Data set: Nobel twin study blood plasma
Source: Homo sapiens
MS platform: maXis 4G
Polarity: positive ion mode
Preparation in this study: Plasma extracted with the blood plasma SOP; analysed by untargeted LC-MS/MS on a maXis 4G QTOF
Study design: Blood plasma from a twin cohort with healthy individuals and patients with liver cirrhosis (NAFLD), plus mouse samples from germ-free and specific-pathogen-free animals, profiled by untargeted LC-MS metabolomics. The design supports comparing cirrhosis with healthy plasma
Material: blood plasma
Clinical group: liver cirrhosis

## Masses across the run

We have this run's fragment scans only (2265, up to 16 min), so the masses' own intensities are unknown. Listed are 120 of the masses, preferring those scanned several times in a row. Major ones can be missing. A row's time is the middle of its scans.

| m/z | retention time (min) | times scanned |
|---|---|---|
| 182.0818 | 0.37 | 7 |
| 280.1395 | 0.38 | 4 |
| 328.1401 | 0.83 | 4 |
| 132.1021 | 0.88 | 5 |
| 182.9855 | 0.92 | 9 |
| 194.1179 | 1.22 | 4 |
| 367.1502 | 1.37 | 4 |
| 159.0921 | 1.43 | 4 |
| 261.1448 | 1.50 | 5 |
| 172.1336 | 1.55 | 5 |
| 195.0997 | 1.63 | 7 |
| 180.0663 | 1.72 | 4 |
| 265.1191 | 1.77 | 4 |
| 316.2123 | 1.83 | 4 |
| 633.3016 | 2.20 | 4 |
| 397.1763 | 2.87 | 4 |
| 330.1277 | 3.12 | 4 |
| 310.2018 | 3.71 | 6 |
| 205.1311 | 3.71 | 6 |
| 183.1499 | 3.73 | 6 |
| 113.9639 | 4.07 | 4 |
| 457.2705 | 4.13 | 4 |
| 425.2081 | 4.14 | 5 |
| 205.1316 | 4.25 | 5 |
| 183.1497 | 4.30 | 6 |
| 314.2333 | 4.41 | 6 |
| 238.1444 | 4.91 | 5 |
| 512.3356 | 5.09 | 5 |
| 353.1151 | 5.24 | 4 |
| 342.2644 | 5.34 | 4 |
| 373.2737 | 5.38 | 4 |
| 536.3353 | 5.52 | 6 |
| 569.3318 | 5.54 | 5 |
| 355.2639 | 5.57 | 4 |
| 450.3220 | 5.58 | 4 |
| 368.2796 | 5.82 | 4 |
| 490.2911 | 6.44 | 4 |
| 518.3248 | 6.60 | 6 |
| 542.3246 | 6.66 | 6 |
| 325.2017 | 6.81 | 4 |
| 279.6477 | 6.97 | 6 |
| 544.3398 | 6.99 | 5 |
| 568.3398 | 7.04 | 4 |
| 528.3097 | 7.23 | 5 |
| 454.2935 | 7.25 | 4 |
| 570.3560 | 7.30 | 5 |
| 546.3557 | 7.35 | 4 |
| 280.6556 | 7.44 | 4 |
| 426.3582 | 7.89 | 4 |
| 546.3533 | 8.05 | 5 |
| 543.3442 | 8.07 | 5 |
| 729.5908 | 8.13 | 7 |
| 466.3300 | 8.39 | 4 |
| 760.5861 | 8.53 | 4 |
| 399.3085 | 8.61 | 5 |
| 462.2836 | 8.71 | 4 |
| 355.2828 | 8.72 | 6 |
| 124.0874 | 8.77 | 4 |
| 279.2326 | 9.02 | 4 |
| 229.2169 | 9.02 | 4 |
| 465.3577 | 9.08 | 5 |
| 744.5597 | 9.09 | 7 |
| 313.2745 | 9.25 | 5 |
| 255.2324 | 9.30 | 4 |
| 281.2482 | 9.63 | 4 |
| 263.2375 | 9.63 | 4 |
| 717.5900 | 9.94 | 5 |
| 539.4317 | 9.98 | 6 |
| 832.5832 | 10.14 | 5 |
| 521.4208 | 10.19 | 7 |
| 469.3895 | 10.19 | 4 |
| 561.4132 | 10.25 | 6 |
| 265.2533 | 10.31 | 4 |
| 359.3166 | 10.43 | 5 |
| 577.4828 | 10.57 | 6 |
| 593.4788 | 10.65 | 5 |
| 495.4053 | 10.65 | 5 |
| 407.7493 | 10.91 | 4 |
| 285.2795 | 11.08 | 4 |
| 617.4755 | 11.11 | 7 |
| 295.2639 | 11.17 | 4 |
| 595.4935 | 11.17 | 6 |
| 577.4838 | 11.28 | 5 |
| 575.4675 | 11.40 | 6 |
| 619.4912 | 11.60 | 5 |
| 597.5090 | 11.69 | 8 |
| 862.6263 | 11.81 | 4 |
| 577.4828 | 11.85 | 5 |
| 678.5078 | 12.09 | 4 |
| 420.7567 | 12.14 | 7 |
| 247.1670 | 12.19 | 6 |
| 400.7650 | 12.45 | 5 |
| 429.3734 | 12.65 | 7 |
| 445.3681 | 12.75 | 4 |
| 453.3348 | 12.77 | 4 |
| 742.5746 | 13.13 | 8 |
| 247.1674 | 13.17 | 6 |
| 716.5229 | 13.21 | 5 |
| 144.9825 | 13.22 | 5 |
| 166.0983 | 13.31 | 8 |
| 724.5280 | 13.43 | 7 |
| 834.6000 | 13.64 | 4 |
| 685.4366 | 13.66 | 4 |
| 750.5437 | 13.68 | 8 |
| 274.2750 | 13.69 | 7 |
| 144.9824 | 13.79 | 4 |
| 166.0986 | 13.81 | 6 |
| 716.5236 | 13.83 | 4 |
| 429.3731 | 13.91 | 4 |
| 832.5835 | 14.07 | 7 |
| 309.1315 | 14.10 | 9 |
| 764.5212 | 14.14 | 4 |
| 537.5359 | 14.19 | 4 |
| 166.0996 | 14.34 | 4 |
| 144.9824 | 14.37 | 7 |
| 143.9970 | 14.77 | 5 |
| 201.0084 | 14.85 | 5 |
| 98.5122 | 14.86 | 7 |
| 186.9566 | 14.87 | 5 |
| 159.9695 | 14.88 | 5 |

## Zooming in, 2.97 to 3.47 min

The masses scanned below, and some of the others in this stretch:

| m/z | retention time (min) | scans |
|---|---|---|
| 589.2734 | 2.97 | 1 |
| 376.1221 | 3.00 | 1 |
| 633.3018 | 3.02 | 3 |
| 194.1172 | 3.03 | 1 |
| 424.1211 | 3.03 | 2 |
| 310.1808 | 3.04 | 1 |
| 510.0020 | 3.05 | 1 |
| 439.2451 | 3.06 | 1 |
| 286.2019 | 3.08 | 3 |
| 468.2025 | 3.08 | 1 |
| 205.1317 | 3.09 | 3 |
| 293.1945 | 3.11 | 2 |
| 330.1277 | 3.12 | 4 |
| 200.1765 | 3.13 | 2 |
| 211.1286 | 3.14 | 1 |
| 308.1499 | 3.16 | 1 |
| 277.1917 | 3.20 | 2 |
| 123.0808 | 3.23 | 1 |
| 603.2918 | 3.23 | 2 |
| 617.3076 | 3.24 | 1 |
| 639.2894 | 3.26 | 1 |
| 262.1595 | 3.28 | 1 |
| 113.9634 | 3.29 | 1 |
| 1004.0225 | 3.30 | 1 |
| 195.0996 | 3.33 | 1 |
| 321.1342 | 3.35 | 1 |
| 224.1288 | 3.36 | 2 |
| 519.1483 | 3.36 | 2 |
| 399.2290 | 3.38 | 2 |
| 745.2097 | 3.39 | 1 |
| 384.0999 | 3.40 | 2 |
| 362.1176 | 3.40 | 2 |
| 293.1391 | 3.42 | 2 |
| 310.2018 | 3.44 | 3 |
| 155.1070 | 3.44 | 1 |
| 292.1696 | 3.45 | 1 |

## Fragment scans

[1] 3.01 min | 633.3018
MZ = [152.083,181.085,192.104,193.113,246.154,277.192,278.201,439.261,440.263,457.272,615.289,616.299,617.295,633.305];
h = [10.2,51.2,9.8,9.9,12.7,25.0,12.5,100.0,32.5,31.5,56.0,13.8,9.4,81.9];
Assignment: Formula C35H42FN4O4P ([M+H]+), rings plus double bonds: 17. No structure assigned.
Fragment ions: 633.305 = precursor; 616.299 = C35H42FN4O3P+•; 615.289 = C35H41FN4O3P+ loss of H2O; 193.113 = C11H14FN2+

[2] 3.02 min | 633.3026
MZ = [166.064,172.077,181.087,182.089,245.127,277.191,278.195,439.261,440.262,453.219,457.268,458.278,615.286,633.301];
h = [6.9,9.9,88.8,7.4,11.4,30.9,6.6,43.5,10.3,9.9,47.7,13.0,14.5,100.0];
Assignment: Tentative composition C32H45N2O11+.
Fragment ions: 633.301 = precursor; 457.268 = C23H39NO8+•; 453.219 = C29H29N2O3+; 439.261 = C26H35N2O4+ loss of C6H10O7; 277.191 = C16H25N2O2+; 181.087 = C10H13O3+; 172.077 = C11H10NO+

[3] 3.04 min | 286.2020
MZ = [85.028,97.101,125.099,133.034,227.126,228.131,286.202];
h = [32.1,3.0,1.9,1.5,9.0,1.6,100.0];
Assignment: The ion is C15H28NO4+. This scan alone may not settle the call.
Fragment ions: 286.202 = precursor; 97.101 = C7H13+ loss of C8H15NO4; 85.028 = C4H5O2+

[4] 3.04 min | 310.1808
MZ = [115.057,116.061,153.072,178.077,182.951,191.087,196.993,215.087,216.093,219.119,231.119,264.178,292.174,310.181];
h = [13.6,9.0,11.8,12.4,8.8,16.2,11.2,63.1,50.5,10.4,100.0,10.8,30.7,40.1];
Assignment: The ion is C20H24NO2+.

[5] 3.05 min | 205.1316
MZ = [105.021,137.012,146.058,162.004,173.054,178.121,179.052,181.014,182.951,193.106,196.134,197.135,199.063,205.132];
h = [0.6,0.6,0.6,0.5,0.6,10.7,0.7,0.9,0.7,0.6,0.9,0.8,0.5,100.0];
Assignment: The ion is C10H18N2NaO+. This scan alone may not settle the call.
Fragment ions: 205.132 = precursor; 178.121 = C9H17NNaO+ loss of HCN; 146.058 = C7H9NNaO+ loss of C3H9N

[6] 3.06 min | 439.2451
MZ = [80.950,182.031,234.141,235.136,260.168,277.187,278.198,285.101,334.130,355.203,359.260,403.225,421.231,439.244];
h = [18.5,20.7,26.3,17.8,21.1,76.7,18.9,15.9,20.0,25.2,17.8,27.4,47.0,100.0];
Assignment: Losses from the precursor: 2 H2O to 403.225. No confident formula. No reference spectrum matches.

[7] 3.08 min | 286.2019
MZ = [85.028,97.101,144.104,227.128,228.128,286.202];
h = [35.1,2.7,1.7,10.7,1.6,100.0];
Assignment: The ion is C15H28NO4+. Class: Fatty Acyls.
Fragment ions: 286.202 = precursor; 227.128 = C12H19O4+ loss of C3H9N; 97.101 = C7H13+ loss of C8H15NO4; 85.028 = C4H5O2+

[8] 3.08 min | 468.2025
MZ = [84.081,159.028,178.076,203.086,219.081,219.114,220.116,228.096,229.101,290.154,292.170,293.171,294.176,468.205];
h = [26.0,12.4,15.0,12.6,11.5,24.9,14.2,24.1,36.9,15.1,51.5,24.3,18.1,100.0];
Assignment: Losses from the precursor: C6H8O6 to 292.170. By mass alone: 84.081 C5H10N+. No confident formula. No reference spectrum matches.

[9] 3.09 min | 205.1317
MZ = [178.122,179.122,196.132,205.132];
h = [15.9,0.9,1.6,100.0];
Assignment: Tentative composition C10H18N2NaO+. This scan alone may not settle the call.

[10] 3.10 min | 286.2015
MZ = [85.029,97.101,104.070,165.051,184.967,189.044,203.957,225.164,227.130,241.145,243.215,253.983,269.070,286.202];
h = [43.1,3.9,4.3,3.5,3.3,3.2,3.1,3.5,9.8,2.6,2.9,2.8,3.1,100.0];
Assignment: The ion is C15H28NO4+. Class: Fatty Acyls.
Fragment ions: 286.202 = precursor; 241.145 = C13H21O4+ loss of C2H7N; 104.070 = C4H10NO2+ loss of C11H18O2; 97.101 = C7H13+ loss of C8H15NO4; 85.029 = C4H5O2+

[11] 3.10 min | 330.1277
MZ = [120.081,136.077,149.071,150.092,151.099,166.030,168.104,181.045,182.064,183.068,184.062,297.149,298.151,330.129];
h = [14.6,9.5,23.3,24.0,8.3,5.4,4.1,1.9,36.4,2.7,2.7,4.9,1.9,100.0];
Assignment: Formula C17H19N3O2S, ion [M+H]+. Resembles Ufiprazole (COc1ccc2[nH]c(SCc3ncc(C)c(OC)c3C)nc2c1) but not peak for peak; possibly an isomer.
Fragment ions: 330.129 = precursor; 297.149 = C17H19N3O2+•; 182.064 = C9H12NOS+ loss of C8H8N2O; 151.099 = C9H13NO+•; 150.092 = C9H12NO+ loss of C8H8N2OS; 149.071 = C8H9N2O+ loss of C9H11NOS; 120.081 = C8H10N+

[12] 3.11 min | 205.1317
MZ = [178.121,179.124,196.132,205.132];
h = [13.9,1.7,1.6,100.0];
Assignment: The ion is C10H18N2NaO+.
Fragment ions: 205.132 = precursor; 178.121 = C9H17NNaO+ loss of HCN

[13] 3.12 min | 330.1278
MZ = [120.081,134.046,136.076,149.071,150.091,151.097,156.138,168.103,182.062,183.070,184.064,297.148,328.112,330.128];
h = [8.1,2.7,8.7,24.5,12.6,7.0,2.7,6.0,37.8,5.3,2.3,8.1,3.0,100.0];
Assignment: [M+H]+ of C17H19N3O2S; best candidate, uncertain: Ufiprazole, COc1ccc2nc(SCc3ncc(C)c(OC)c3C)[nH]c2c1. Class: Benzimidazoles.
Possible structures for C17H19N3O2S [M+H]+ (probability): Ufiprazole, COc1ccc2nc(SCc3ncc(C)c(OC)c3C)[nH]c2c1 0.52; none of these 0.48
Fragment ions: 330.128 = precursor; 297.148 = C17H19N3O2+•; 168.103 = C9H14NO2+ loss of C8H6N2S; 150.091 = C9H12NO+ loss of C8H8N2OS; 149.071 = C8H9N2O+ loss of C9H11NOS; 136.076 = C8H10NO+ loss of C9H10N2OS; 120.081 = C8H10N+

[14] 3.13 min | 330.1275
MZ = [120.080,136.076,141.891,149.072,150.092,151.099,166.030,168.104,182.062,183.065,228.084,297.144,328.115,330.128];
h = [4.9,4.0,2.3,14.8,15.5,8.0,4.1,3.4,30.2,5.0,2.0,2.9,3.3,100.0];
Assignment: The ion is C17H20N3O2S+. Class: Benzimidazoles. This scan alone may not settle the call.
Fragment ions: 330.128 = precursor; 228.084 = C14H14NS+ loss of C3H6N2O2; 151.099 = C9H13NO+•; 150.092 = C9H12NO+ loss of C8H8N2OS; 149.072 = C8H9N2O+ loss of C9H11NOS; 136.076 = C8H10NO+ loss of C9H10N2OS; 120.080 = C8H10N+

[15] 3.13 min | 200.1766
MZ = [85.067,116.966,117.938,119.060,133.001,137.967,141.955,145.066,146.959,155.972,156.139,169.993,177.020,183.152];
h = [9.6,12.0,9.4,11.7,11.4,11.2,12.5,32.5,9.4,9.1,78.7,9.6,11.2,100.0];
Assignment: The ion is C10H22N3O+. This scan alone may not settle the call.

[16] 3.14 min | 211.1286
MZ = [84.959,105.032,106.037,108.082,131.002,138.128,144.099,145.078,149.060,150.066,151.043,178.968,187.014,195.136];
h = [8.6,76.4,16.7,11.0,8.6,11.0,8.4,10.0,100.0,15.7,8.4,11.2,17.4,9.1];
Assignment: By mass alone: 138.128 C9H16N+, 108.082 C7H10N+. No confident formula. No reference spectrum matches.

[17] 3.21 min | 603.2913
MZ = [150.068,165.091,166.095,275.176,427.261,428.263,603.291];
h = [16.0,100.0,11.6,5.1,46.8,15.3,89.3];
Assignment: Losses from the precursor: C6H8O6 to 427.261. Candidate ion formulas, none certain: C31H43N2O10+, score 0.19. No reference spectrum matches.

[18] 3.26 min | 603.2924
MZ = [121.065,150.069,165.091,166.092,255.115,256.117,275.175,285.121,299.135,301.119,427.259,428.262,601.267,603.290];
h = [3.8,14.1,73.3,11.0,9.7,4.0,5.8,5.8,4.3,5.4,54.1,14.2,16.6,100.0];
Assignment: Losses from the precursor: C6H8O6 to 427.259. By mass alone: 121.065 C8H9O+. No confident formula. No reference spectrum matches.

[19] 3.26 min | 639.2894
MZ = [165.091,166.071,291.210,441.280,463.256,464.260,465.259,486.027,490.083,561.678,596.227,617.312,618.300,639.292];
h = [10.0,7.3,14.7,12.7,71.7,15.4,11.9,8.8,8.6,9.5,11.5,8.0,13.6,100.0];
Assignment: Ion C32H44N2NaO10+, likely [M+Na]+ of C32H44N2O10; structure open. Another ion of the same compound would help confirm this.
Fragment ions: 639.292 = precursor; 166.071 = C5H12NO5+; 165.091 = C10H13O2+

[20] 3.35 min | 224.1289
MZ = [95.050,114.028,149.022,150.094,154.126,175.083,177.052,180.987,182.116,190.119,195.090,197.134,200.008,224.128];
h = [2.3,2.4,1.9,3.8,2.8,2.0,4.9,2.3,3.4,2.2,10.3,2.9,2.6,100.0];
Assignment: Tentative composition C12H18NO3+.

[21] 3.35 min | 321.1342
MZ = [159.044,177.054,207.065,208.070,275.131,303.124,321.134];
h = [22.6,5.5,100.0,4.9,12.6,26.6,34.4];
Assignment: Formula C17H20O6, ion [M+H]+. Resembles mycophenolic acid (C(CC(C)=CCc1c(O)c2c(c(C)c1OC)COC2=O)C(=O)O) but not peak for peak; possibly an isomer.
Fragment ions: 321.134 = precursor; 303.124 = C17H19O5+ loss of H2O; 207.065 = C11H11O4+ loss of C6H10O2; 177.054 = C10H9O3+ loss of C7H12O3; 159.044 = C10H7O2+ loss of C7H14O4

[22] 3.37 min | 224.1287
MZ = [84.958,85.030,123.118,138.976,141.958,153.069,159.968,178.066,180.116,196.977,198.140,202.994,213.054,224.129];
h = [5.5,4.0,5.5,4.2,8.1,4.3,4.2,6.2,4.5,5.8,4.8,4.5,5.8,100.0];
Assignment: Tentative composition C12H18NO3+. The call may need more than this one scan.

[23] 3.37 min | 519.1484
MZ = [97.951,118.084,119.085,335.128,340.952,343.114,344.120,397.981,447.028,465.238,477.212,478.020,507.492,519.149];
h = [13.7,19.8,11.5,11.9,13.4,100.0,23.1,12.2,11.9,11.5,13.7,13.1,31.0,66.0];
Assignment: Ion C23H28NaO12+, likely [M+Na]+ of C23H28O12; structure open.

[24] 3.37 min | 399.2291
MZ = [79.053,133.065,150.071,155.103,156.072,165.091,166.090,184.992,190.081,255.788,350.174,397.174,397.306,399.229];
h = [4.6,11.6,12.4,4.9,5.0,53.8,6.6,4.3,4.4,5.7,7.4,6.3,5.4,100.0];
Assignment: Ion C23H31N2O4+, likely [M+H]+ of C23H30N2O4; structure open.
Fragment ions: 399.229 = precursor; 350.174 = C22H24NO3+; 165.091 = C10H13O2+; 133.065 = C9H9O+

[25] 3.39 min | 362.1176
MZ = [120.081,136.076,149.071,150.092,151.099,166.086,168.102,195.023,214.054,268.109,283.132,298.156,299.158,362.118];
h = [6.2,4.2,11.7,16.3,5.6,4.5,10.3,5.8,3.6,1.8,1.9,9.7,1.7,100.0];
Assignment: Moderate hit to Omeprazole sulfone, COc1ccc2[nH]c(S(=O)(=O)Cc3ncc(C)c(OC)c3C)nc2c1; C17H19N3O4S as [M+H]+. The formula is firmer than the structure.
Fragment ions: 362.118 = precursor; 298.156 = C17H20N3O2+ loss of O2S; 283.132 = C16H17N3O2+•; 214.054 = C9H12NO3S+ loss of C8H8N2O; 168.102 = C9H14NO2+ loss of C8H6N2O2S; 166.086 = C9H12NO2+ loss of C8H8N2O2S; 151.099 = C9H13NO+•; 150.092 = C9H12NO+; 149.071 = C8H9N2O+; 136.076 = C8H10NO+; 120.081 = C8H10N+

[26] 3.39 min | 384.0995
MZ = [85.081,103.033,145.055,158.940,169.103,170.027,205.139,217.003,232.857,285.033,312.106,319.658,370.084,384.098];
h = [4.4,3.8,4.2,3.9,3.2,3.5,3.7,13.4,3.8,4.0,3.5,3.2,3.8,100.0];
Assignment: Elutes with scan 25, and the two masses fit one molecule, C17H19N3O4S, as [M+H]+ there and [M+Na]+ here. So this ion is probably C17H19N3NaO4S+.

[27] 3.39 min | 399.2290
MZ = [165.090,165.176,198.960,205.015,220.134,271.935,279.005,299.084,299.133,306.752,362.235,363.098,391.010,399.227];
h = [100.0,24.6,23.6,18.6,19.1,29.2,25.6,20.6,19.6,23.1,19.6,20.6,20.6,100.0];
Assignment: Tentative composition C23H31N2O4+. Much of the strong signal is not assigned to this ion.

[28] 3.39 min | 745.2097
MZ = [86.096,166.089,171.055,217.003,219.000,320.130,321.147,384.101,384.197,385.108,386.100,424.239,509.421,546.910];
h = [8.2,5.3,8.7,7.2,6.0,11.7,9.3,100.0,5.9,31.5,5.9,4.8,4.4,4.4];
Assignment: Elutes with scan 25, and the two masses fit one molecule, C17H19N3O4S, as [M+H]+ there and [2M+Na]+ here. [2M+Na]+ of C17H19N3O4S, probably Omeprazole sulfone, COc1ccc2nc(S(=O)(=O)Cc3ncc(C)c(OC)c3C)[nH]c2c1. Class: Benzimidazoles. Another ion of the same compound would help confirm this.
Fragment ions: 217.003 = C5H5N4O4S+; 86.096 = C5H12N+

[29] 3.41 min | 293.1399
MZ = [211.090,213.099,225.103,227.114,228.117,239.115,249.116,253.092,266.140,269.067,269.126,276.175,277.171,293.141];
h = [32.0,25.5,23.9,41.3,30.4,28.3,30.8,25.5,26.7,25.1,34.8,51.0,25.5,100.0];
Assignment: Reads as calcium adduct ion (CaC10H25N2O5+). This scan alone may not settle the call.

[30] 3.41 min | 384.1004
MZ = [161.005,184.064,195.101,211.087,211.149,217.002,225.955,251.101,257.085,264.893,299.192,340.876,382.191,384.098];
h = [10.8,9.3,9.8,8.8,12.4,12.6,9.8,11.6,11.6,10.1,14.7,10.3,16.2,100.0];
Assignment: Comes out with scan 28, and the two masses fit one molecule, C17H19N3O4S, as [2M+Na]+ there and [M+Na]+ here. So this ion is probably C17H19N3NaO4S+.

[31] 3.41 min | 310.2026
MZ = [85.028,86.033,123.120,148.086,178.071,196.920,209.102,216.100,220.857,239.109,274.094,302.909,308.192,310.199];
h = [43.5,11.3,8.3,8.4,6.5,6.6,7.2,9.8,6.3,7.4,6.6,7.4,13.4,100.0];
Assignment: By mass alone: 85.028 C4H5O2+. No confident formula. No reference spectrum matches.

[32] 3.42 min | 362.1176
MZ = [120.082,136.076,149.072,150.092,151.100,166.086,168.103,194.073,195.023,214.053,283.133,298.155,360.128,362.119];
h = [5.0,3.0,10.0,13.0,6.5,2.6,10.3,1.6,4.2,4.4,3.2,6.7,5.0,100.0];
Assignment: Comes out with scan 28, and the two masses fit one molecule, C17H19N3O4S, as [2M+Na]+ there and [M+H]+ here. [M+H]+ of C17H19N3O4S; best candidate, uncertain: Omeprazole sulfone, COc1ccc2nc(S(=O)(=O)Cc3ncc(C)c(OC)c3C)[nH]c2c1.
Possible structures for C17H19N3O4S [M+H]+ (probability): Omeprazole sulfone, COc1ccc2nc(S(=O)(=O)Cc3ncc(C)c(OC)c3C)[nH]c2c1 0.66; none of these 0.34
Fragment ions: 362.119 = precursor; 298.155 = C17H20N3O2+ loss of O2S; 283.133 = C16H17N3O2+•; 166.086 = C9H12NO2+ loss of C8H8N2O2S; 151.100 = C9H13NO+•; 150.092 = C9H12NO+; 149.072 = C8H9N2O+; 136.076 = C8H10NO+; 120.082 = C8H10N+

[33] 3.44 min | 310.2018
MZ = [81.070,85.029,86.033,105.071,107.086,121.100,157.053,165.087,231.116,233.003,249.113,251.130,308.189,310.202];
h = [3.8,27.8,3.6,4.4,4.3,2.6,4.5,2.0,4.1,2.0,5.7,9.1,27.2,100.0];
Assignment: Ion C17H28NO4+, likely [M+H]+ of C17H27NO4; structure open.

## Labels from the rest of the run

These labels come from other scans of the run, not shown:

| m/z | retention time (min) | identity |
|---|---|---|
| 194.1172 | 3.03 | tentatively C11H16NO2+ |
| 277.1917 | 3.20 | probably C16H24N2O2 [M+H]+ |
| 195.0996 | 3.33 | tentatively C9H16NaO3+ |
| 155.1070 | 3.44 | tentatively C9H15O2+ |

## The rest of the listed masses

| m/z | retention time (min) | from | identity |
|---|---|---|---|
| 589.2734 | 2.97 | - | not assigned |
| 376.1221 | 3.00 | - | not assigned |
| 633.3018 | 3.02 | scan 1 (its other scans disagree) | probably C35H42FN4O4P [M+H]+ |
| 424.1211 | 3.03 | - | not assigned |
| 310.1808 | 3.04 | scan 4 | probably C20H24NO2+ |
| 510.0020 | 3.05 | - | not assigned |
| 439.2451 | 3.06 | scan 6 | not assigned |
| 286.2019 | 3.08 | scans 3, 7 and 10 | probably C15H28NO4+ |
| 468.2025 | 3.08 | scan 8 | not assigned |
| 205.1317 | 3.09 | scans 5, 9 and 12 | probably C10H18N2NaO+ |
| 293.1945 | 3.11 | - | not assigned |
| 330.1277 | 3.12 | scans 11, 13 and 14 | tentatively Ufiprazole or an isomer, C17H19N3O2S [M+H]+ |
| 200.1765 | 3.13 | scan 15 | probably C10H22N3O+ |
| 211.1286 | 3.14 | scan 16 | not assigned |
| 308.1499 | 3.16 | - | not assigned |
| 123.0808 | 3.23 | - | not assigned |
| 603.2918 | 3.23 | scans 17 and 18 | not assigned |
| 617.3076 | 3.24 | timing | probably [M+H]+ of the molecule that gives 639.2894 (C32H44N2O10) |
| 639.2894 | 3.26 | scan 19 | probably C32H44N2O10 [M+Na]+ |
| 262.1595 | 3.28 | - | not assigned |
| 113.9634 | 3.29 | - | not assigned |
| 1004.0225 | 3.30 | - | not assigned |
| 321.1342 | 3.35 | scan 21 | tentatively mycophenolic acid or an isomer, C17H20O6 [M+H]+ |
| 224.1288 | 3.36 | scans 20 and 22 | tentatively C12H18NO3+ |
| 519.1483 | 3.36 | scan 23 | probably C23H28O12 [M+Na]+ |
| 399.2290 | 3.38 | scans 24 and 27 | probably C23H30N2O4 [M+H]+ |
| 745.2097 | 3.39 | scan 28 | likely Omeprazole sulfone, C17H19N3O4S [2M+Na]+ |
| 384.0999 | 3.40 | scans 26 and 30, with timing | probably [M+Na]+ of the molecule that gives 745.2097 (likely Omeprazole sulfone) |
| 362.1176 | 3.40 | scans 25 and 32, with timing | probably [M+H]+ of the molecule that gives 745.2097 (likely Omeprazole sulfone) |
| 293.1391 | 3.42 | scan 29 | probably a calcium adduct ion |
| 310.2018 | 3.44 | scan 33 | probably C17H27NO4 [M+H]+ |
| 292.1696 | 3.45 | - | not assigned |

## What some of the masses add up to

- At 3.26 min, 2 masses probably come from one molecule, C32H44N2O10: 639.2894 [M+Na]+ and 617.3076 [M+H]+.
- At 3.39 min, 3 masses probably come from one molecule, likely Omeprazole sulfone (C17H19N3O4S): 745.2097 [2M+Na]+, 362.1176 [M+H]+ and 384.0999 [M+Na]+.